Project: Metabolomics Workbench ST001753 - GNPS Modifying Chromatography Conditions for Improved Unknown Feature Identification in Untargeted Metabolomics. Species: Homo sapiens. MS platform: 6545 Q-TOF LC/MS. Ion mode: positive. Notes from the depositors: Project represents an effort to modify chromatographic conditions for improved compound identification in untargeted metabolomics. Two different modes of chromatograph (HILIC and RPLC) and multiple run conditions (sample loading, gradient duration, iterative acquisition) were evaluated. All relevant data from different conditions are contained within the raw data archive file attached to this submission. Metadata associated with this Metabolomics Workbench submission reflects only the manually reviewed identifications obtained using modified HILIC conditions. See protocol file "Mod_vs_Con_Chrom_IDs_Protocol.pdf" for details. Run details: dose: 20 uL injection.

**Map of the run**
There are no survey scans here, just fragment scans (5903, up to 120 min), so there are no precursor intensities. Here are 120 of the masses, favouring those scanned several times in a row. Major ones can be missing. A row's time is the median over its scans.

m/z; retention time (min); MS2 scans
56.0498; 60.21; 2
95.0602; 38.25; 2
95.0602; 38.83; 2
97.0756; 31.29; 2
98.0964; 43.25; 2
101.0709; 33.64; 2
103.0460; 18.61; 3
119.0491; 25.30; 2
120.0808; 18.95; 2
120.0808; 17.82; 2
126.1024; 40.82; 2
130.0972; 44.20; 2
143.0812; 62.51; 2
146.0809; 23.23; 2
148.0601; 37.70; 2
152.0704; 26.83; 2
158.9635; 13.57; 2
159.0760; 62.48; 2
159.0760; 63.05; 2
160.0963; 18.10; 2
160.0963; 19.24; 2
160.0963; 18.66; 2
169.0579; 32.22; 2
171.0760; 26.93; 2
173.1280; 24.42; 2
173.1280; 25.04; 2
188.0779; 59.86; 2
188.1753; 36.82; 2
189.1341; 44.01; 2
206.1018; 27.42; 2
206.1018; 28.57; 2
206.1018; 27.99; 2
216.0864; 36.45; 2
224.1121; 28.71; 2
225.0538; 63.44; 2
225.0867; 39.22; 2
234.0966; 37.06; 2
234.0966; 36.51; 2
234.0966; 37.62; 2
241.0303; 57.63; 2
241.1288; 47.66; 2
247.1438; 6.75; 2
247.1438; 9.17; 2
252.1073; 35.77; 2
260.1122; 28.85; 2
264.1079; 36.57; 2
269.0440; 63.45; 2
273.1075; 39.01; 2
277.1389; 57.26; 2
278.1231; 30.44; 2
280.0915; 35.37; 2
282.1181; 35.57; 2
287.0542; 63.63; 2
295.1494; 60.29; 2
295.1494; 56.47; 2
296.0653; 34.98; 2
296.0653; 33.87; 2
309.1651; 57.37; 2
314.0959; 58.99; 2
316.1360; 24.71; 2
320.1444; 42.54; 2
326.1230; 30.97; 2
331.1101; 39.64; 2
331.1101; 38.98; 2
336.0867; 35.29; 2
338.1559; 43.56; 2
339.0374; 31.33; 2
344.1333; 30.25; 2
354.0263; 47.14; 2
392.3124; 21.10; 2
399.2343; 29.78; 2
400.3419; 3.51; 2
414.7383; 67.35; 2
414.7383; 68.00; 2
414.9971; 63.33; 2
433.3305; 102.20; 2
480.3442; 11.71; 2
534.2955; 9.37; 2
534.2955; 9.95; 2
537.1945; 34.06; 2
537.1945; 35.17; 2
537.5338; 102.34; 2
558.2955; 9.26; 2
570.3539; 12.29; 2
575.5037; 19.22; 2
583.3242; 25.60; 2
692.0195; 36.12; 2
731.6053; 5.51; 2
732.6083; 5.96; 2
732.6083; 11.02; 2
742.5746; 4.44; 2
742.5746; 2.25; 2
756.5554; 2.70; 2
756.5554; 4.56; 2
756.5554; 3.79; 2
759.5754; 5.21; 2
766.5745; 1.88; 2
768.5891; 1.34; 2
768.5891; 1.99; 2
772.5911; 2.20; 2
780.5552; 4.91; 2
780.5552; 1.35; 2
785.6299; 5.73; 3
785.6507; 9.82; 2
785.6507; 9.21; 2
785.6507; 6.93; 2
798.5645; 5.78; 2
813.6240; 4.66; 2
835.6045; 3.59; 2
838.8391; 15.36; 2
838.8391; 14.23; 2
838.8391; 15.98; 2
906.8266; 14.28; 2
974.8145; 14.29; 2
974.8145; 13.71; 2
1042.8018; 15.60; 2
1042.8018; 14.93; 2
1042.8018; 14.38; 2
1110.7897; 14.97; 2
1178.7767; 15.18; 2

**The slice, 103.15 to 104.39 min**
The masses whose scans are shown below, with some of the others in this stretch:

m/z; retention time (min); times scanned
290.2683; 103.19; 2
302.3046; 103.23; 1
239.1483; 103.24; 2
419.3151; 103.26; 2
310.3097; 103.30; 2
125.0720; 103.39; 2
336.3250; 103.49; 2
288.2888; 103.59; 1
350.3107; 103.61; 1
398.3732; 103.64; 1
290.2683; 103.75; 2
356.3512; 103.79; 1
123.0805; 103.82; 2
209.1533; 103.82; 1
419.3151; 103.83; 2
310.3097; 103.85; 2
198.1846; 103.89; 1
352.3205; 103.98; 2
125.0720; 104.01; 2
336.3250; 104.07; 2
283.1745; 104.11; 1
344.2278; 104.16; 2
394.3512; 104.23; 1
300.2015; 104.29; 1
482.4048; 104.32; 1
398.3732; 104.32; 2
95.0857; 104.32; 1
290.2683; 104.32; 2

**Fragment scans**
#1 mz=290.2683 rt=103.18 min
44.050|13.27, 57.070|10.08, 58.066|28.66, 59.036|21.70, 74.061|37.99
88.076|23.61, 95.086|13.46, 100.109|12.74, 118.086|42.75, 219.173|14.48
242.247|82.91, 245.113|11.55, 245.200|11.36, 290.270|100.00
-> Tentative composition C16H36NO3+. (p = 0.82).
Assigned peaks: 290.270 = C16H36NO3+ (precursor); 242.247 = C15H32NO+; 118.086 = C5H12NO2+; 95.086 = C7H11+; 88.076 = C4H10NO+; 74.061 = C3H8NO+; 58.066 = C3H8N+; 57.070 = C4H9+; 44.050 = C2H6N+
Candidates for C16H35NO3 [M+H]+, with the chance of each: N,N-bis(2-hydroxyethyl)dodecan-1-amine oxide, CCCCCCCCCCCC[N+]([O-])(CCO)CCO (0.54); other (0.46)

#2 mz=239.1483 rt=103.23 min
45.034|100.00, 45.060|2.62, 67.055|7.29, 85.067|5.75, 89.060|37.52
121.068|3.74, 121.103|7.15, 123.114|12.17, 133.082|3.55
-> [M+H]+ of C10H22O6; probably pentaethylene glycol, OCCOCCOCCOCCOCCO or a near isomer. (p = 0.78). Class: Organooxygen compounds.
Assigned peaks: 89.060 = C4H9O2+; 67.055 = C5H7+; 45.034 = C2H5O+
Candidates for C10H22O6 [M+H]+, with the chance of each: pentaethylene glycol, OCCOCCOCCOCCOCCO (0.32); other (0.68)

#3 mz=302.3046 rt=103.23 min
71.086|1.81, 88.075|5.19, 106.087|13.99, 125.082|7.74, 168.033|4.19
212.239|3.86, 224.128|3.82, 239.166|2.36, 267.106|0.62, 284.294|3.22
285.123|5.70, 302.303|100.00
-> Ion formula C18H40NO2+; adduct and structure open.

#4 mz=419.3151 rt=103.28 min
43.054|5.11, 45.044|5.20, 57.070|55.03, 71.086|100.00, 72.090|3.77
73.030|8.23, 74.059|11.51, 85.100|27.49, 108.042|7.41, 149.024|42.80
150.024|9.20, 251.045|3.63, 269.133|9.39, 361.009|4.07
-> By mass alone: 85.100 C6H13+, 73.030 C3H5O2+, 71.086 C5H11+, 57.070 C4H9+, 43.054 C3H7+.

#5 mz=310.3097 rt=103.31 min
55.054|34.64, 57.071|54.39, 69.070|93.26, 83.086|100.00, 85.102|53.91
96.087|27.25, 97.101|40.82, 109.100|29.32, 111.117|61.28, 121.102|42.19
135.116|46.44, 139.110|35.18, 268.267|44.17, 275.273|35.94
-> Tentative composition C20H40NO+. (p = 0.87).
Assigned peaks: 275.273 = C20H35+; 135.116 = C10H15+; 121.102 = C9H13+; 111.117 = C8H15+; 97.101 = C7H13+; 83.086 = C6H11+; 69.070 = C5H9+; 57.071 = C4H9+; 55.054 = C4H7+

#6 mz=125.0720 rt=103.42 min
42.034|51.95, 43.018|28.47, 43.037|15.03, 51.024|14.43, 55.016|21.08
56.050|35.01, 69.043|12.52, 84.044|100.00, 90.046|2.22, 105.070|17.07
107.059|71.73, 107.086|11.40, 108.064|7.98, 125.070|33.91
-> By mass alone: 56.050 C3H6N+, 51.024 C4H3+, 43.018 C2H3O+, 42.034 C2H4N+.

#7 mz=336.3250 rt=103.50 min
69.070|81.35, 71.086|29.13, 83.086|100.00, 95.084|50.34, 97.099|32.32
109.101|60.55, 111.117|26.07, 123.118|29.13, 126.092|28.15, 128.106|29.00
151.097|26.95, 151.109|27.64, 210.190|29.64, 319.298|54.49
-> Tentatively the lipid FA 22:2 amide (C22H41NO, [M+H]+). (p = 0.58).
Assigned peaks: 319.298 = C22H39O+; 126.092 = C7H12NO+; 123.118 = C9H15+; 111.117 = C8H15+; 109.101 = C8H13+; 95.084 = C7H11+; 83.086 = C6H11+; 71.086 = C5H11+; 69.070 = C5H9+

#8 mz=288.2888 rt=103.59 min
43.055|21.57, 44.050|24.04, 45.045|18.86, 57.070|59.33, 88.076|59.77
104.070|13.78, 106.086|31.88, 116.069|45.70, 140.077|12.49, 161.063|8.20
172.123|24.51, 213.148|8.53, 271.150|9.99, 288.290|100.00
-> Ion formula C17H38NO2+; adduct and structure open. (p = 0.94).
Assigned peaks: 288.290 = C17H38NO2+ (precursor); 106.086 = C4H12NO2+; 104.070 = C4H10NO2+; 88.076 = C4H10NO+; 57.070 = C4H9+; 44.050 = C2H6N+; 43.055 = C3H7+
Candidates for C17H34O2 [M+NH4]+, with the chance of each: Methyl hexadecanoate, CCCCCCCCCCCCCCCC(=O)OC (0.29); FA 17:0, CCCCCCCCCCCCCCCCC(=O)O (0.04); other (0.67)

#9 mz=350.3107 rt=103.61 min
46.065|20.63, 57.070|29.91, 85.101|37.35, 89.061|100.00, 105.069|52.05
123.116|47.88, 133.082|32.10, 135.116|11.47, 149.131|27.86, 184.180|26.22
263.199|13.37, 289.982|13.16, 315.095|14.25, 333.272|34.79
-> By mass alone: 89.061 C4H9O2+, 85.101 C6H13+, 57.070 C4H9+, 46.065 C2H8N+. Often a marker: 89.061 (polyethylene glycol unit); isomers are possible.

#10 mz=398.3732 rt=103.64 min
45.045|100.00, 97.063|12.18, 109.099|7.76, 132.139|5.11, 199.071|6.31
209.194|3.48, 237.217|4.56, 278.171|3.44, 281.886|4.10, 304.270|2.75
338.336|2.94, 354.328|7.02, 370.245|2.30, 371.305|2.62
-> By mass alone: 132.139 C7H18NO+. Tentative formulas, best first: C23H48N3O2+ 0.16.

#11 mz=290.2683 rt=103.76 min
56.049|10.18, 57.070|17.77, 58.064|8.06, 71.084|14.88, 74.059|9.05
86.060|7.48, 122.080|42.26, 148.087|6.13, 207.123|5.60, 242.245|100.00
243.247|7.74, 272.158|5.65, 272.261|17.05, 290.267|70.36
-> Ion formula C16H36NO3+; adduct and structure open. This scan alone may not settle the call.

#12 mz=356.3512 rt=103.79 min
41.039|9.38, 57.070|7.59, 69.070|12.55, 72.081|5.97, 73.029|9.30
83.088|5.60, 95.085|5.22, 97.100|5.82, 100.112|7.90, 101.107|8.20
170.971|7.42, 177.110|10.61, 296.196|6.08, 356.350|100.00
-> Ion formula C22H46NO2+; adduct and structure open.

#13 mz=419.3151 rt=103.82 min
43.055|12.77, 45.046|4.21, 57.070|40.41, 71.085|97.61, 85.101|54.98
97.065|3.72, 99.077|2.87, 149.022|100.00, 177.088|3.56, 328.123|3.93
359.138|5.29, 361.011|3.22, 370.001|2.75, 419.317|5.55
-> Ion formula C26H43O4+; adduct and structure open. (p = 0.98). Class: Benzene and substituted derivatives. This scan alone may not settle the call.
Assigned peaks: 419.317 = C26H43O4+ (precursor); 85.101 = C6H13+; 71.085 = C5H11+; 57.070 = C4H9+; 43.055 = C3H7+

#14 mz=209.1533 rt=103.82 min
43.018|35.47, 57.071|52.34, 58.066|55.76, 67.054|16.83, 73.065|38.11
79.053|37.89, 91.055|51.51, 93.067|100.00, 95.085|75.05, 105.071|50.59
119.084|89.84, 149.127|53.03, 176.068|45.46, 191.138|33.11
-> Ion formula C13H21O2+; adduct and structure open. Some main peaks are unassigned, so the spectrum may be mixed.

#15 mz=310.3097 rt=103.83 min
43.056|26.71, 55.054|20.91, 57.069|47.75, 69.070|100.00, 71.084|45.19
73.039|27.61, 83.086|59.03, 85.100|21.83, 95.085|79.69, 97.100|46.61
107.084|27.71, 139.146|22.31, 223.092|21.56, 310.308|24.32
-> Tentatively the lipid FA 20:1 amide (C20H39NO, [M+H]+). (p = 0.58).
Assigned peaks: 310.308 = C20H40NO+ (precursor); 107.084 = C8H11+; 97.100 = C7H13+; 95.085 = C7H11+; 85.100 = C6H13+; 83.086 = C6H11+; 69.070 = C5H9+; 57.069 = C4H9+; 55.054 = C4H7+

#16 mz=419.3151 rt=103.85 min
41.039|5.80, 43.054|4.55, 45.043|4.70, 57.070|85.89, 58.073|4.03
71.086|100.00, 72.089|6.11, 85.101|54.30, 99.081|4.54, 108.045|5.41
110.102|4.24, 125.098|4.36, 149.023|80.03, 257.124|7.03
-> Tentative formulas, best first: C26H43O4+ 0.83. If right, neutral C26H42O4, [M+H]+. If C26H43O4+: assigned ions: 149.023 C8H5O3+, 99.081 C6H11O+, 85.101 C6H13+, 71.086 C5H11+, 57.070 C4H9+, 43.054 C3H7+, 41.039 C3H5+. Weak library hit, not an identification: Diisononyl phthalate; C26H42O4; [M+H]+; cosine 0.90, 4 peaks.

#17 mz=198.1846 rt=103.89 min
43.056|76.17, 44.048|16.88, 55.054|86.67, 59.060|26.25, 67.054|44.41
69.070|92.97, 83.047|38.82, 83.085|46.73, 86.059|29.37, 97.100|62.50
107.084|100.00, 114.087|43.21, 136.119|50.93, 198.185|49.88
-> C12H24NO+; most likely C12H23NO as [M+H]+. No structure assigned.

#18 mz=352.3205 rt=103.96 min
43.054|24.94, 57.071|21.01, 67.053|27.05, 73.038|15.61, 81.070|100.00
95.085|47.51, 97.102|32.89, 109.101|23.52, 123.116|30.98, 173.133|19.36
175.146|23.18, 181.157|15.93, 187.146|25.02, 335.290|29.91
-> Tentative composition C22H42NO2+. (p = 0.86).
Assigned peaks: 173.133 = C13H17+; 123.116 = C9H15+; 109.101 = C8H13+; 97.102 = C7H13+; 95.085 = C7H11+; 81.070 = C6H9+; 67.053 = C5H7+; 57.071 = C4H9+; 43.054 = C3H7+

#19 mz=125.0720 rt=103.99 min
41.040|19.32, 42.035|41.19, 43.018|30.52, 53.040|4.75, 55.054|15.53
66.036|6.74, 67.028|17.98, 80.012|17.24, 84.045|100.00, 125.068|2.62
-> By mass alone: 84.045 C4H6NO+, 67.028 C3H3N2+, 55.054 C4H7+, 43.018 C2H3O+, 42.035 C2H4N+, 41.040 C3H5+. Often a marker: 84.045 (glutamate or glutamine fragment); isomers are possible.

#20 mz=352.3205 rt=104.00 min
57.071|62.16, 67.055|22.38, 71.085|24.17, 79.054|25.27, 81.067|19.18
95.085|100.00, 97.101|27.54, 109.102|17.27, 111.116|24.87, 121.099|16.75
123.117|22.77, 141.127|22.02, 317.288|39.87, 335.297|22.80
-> Tentative composition C22H42NO2+. (p = 0.83).
Assigned peaks: 335.297 = C22H39O2+; 141.127 = C9H17O+; 123.117 = C9H15+; 111.116 = C8H15+; 109.102 = C8H13+; 97.101 = C7H13+; 95.085 = C7H11+; 79.054 = C6H7+; 71.085 = C5H11+; 67.055 = C5H7+; 57.071 = C4H9+

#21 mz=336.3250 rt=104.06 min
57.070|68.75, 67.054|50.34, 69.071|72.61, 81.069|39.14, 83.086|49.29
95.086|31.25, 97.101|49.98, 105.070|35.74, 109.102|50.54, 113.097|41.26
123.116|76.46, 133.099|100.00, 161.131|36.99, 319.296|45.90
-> Tentative composition C22H42NO+.

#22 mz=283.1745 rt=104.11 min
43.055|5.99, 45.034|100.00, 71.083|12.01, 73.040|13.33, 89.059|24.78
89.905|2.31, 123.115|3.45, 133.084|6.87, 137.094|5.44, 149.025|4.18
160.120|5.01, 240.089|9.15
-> [M+H]+ of C12H26O7, probably Hexaethylene glycol, OCCOCCOCCOCCOCCOCCO. (p = 0.89). Class: Organooxygen compounds. This scan alone may not settle the call.
Assigned peaks: 89.059 = C4H9O2+; 45.034 = C2H5O+; 43.055 = C3H7+
Candidates for C12H26O7 [M+H]+, with the chance of each: Hexaethylene glycol, OCCOCCOCCOCCOCCOCCO (0.89); other (0.11)

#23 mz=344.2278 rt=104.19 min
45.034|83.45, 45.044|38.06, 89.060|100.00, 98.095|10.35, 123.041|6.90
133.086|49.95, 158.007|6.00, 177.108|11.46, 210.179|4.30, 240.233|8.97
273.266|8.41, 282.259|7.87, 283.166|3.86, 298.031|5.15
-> [M+NH4]+ of C14H30O8: heptaethylene glycol, OCCOCCOCCOCCOCCOCCOCCO. This scan alone may not settle the call. (p = 0.93).
Assigned peaks: 133.086 = C6H13O3+; 89.060 = C4H9O2+; 45.034 = C2H5O+
Candidates for C14H30O8 [M+NH4]+, with the chance of each: heptaethylene glycol, OCCOCCOCCOCCOCCOCCOCCO (0.93); other (0.07)

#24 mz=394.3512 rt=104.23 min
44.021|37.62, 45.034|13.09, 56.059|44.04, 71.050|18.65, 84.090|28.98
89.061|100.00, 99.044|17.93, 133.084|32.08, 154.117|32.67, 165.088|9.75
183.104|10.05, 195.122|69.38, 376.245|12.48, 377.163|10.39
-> By mass alone: 89.061 C4H9O2+, 71.050 C4H7O+, 45.034 C2H5O+. Often a marker: 89.061 (polyethylene glycol unit); isomers are possible.

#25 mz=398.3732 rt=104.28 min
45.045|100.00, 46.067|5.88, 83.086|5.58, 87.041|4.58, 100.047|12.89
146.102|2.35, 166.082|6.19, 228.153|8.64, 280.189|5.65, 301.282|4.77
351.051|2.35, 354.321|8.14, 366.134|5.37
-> By mass alone: 83.086 C6H11+. Tentative formulas, best first: C23H48N3O2+ 0.09.

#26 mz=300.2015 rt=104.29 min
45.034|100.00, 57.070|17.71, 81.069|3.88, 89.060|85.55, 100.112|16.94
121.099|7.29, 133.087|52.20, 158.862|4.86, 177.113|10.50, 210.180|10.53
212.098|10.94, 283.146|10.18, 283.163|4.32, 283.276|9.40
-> [M+NH4]+ of C12H26O7, probably Hexaethylene glycol, OCCOCCOCCOCCOCCOCCO. (p = 0.88).
Assigned peaks: 89.060 = C4H9O2+; 57.070 = C4H9+; 45.034 = C2H5O+
Candidates for C12H26O7 [M+NH4]+, with the chance of each: Hexaethylene glycol, OCCOCCOCCOCCOCCOCCO (0.88); other (0.12)

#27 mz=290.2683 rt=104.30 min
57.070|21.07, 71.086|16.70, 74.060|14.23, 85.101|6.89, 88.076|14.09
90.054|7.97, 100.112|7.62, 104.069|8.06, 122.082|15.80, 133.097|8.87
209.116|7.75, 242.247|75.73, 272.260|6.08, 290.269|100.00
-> [M+H]+ of C16H35NO3; a weak lead is N,N-bis(2-hydroxyethyl)dodecan-1-amine oxide, CCCCCCCCCCCC[N+]([O-])(CCO)CCO or something close to it. (p = 0.59).
Assigned peaks: 290.269 = C16H36NO3+ (precursor); 272.260 = C16H34NO2+; 242.247 = C15H32NO+; 122.082 = C4H12NO3+; 100.112 = C6H14N+; 88.076 = C4H10NO+; 85.101 = C6H13+; 74.060 = C3H8NO+; 71.086 = C5H11+; 57.070 = C4H9+

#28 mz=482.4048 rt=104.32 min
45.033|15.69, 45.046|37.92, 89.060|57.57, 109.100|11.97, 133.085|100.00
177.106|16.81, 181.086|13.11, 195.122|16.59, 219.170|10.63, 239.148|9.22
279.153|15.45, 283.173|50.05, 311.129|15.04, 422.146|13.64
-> C25H56NO7+; most likely C25H52O7 as [M+NH4]+. No structure assigned. This scan alone may not settle the call. (p = 0.75).
Assigned peaks: 283.173 = C12H27O7+; 239.148 = C10H23O6+; 195.122 = C8H19O5+; 181.086 = C10H13O3+; 45.033 = C2H5O+
Candidates for C25H52O7 [M+NH4]+, with the chance of each: CCCCCCCCCCCCCOCCOCCOCCOCCOCCOCCO (0.09); CCCCCCCCCCCC(C)OCCOCCOCCOCCOCCOCCO (in silico) (0.05); other (0.86)

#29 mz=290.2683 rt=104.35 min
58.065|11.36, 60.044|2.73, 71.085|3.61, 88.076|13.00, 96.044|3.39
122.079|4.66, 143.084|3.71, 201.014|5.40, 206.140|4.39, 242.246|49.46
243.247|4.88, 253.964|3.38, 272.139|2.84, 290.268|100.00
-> C16H36NO3+; most likely C16H35NO3 as [M+H]+. No structure assigned. (p = 0.74).
Assigned peaks: 290.268 = C16H36NO3+ (precursor); 242.246 = C15H32NO+; 88.076 = C4H10NO+; 71.085 = C5H11+; 60.044 = C2H6NO+; 58.065 = C3H8N+
Candidates for C16H35NO3 [M+H]+, with the chance of each: N,N-bis(2-hydroxyethyl)dodecan-1-amine oxide, CCCCCCCCCCCC[N+]([O-])(CCO)CCO (0.46); other (0.54)

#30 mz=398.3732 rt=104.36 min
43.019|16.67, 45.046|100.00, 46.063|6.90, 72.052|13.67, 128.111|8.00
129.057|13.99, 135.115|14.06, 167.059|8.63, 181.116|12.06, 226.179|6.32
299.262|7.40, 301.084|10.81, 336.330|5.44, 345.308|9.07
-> By mass alone: 43.019 C2H3O+. Tentative formulas, best first: C23H48N3O2+ 0.08.

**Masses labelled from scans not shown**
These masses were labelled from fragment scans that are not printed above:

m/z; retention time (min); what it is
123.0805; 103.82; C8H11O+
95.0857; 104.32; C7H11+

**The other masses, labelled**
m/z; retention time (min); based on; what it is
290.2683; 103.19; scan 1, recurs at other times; tentatively C16H36NO3+ (perhaps background, or a peak's tail)
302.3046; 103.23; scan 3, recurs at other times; probably C18H40NO2+ (perhaps background, or a peak's tail)
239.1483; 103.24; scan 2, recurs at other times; likely pentaethylene glycol or an isomer, C10H22O6 [M+H]+, usually a lab contaminant (perhaps background, or a peak's tail)
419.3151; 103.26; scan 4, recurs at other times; unknown (perhaps background, or a peak's tail)
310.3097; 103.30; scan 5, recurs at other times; tentatively C20H40NO+ (perhaps background, or a peak's tail)
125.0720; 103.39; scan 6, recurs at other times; unknown (perhaps background, or a peak's tail)
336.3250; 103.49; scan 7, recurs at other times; tentatively FA 22:2 amide, C22H41NO [M+H]+, usually a lab contaminant (perhaps background, or a peak's tail)
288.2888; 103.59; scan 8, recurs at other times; C17H38NO2+ (perhaps background, or a peak's tail)
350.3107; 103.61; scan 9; unknown
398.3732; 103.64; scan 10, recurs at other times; unknown (perhaps background, or a peak's tail)
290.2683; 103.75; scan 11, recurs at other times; probably C16H36NO3+ (perhaps background, or a peak's tail)
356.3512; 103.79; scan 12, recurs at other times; probably C22H46NO2+ (perhaps background, or a peak's tail)
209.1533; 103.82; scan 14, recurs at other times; probably C13H21O2+ (the spectrum may be mixed) (perhaps background, or a peak's tail)
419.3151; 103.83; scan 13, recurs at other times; probably C26H43O4+ (perhaps background, or a peak's tail)
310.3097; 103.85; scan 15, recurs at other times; tentatively FA 20:1 amide, C20H39NO [M+H]+ (perhaps background, or a peak's tail)
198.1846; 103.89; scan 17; probably C12H23NO [M+H]+
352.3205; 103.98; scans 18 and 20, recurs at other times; tentatively C22H42NO2+ (perhaps background, or a peak's tail)
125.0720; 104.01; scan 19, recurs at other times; unknown (perhaps background, or a peak's tail)
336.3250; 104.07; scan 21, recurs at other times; tentatively C22H42NO+ (perhaps background, or a peak's tail)
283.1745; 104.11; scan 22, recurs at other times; likely Hexaethylene glycol, C12H26O7 [M+H]+, usually a lab contaminant (perhaps background, or a peak's tail)
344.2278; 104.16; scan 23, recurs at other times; likely heptaethylene glycol, C14H30O8 [M+NH4]+, usually a lab contaminant (perhaps background, or a peak's tail)
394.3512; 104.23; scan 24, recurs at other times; unknown (perhaps background, or a peak's tail)
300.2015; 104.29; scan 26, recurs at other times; likely Hexaethylene glycol, C12H26O7 [M+NH4]+, usually a lab contaminant (perhaps background, or a peak's tail)
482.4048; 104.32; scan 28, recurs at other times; probably C25H52O7 [M+NH4]+ (perhaps background, or a peak's tail)
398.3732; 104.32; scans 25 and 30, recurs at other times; unknown (perhaps background, or a peak's tail)
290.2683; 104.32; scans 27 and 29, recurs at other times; tentatively N,N-bis(2-hydroxyethyl)dodecan-1-amine oxide or an isomer, C16H35NO3 [M+H]+, usually a lab contaminant (perhaps background, or a peak's tail)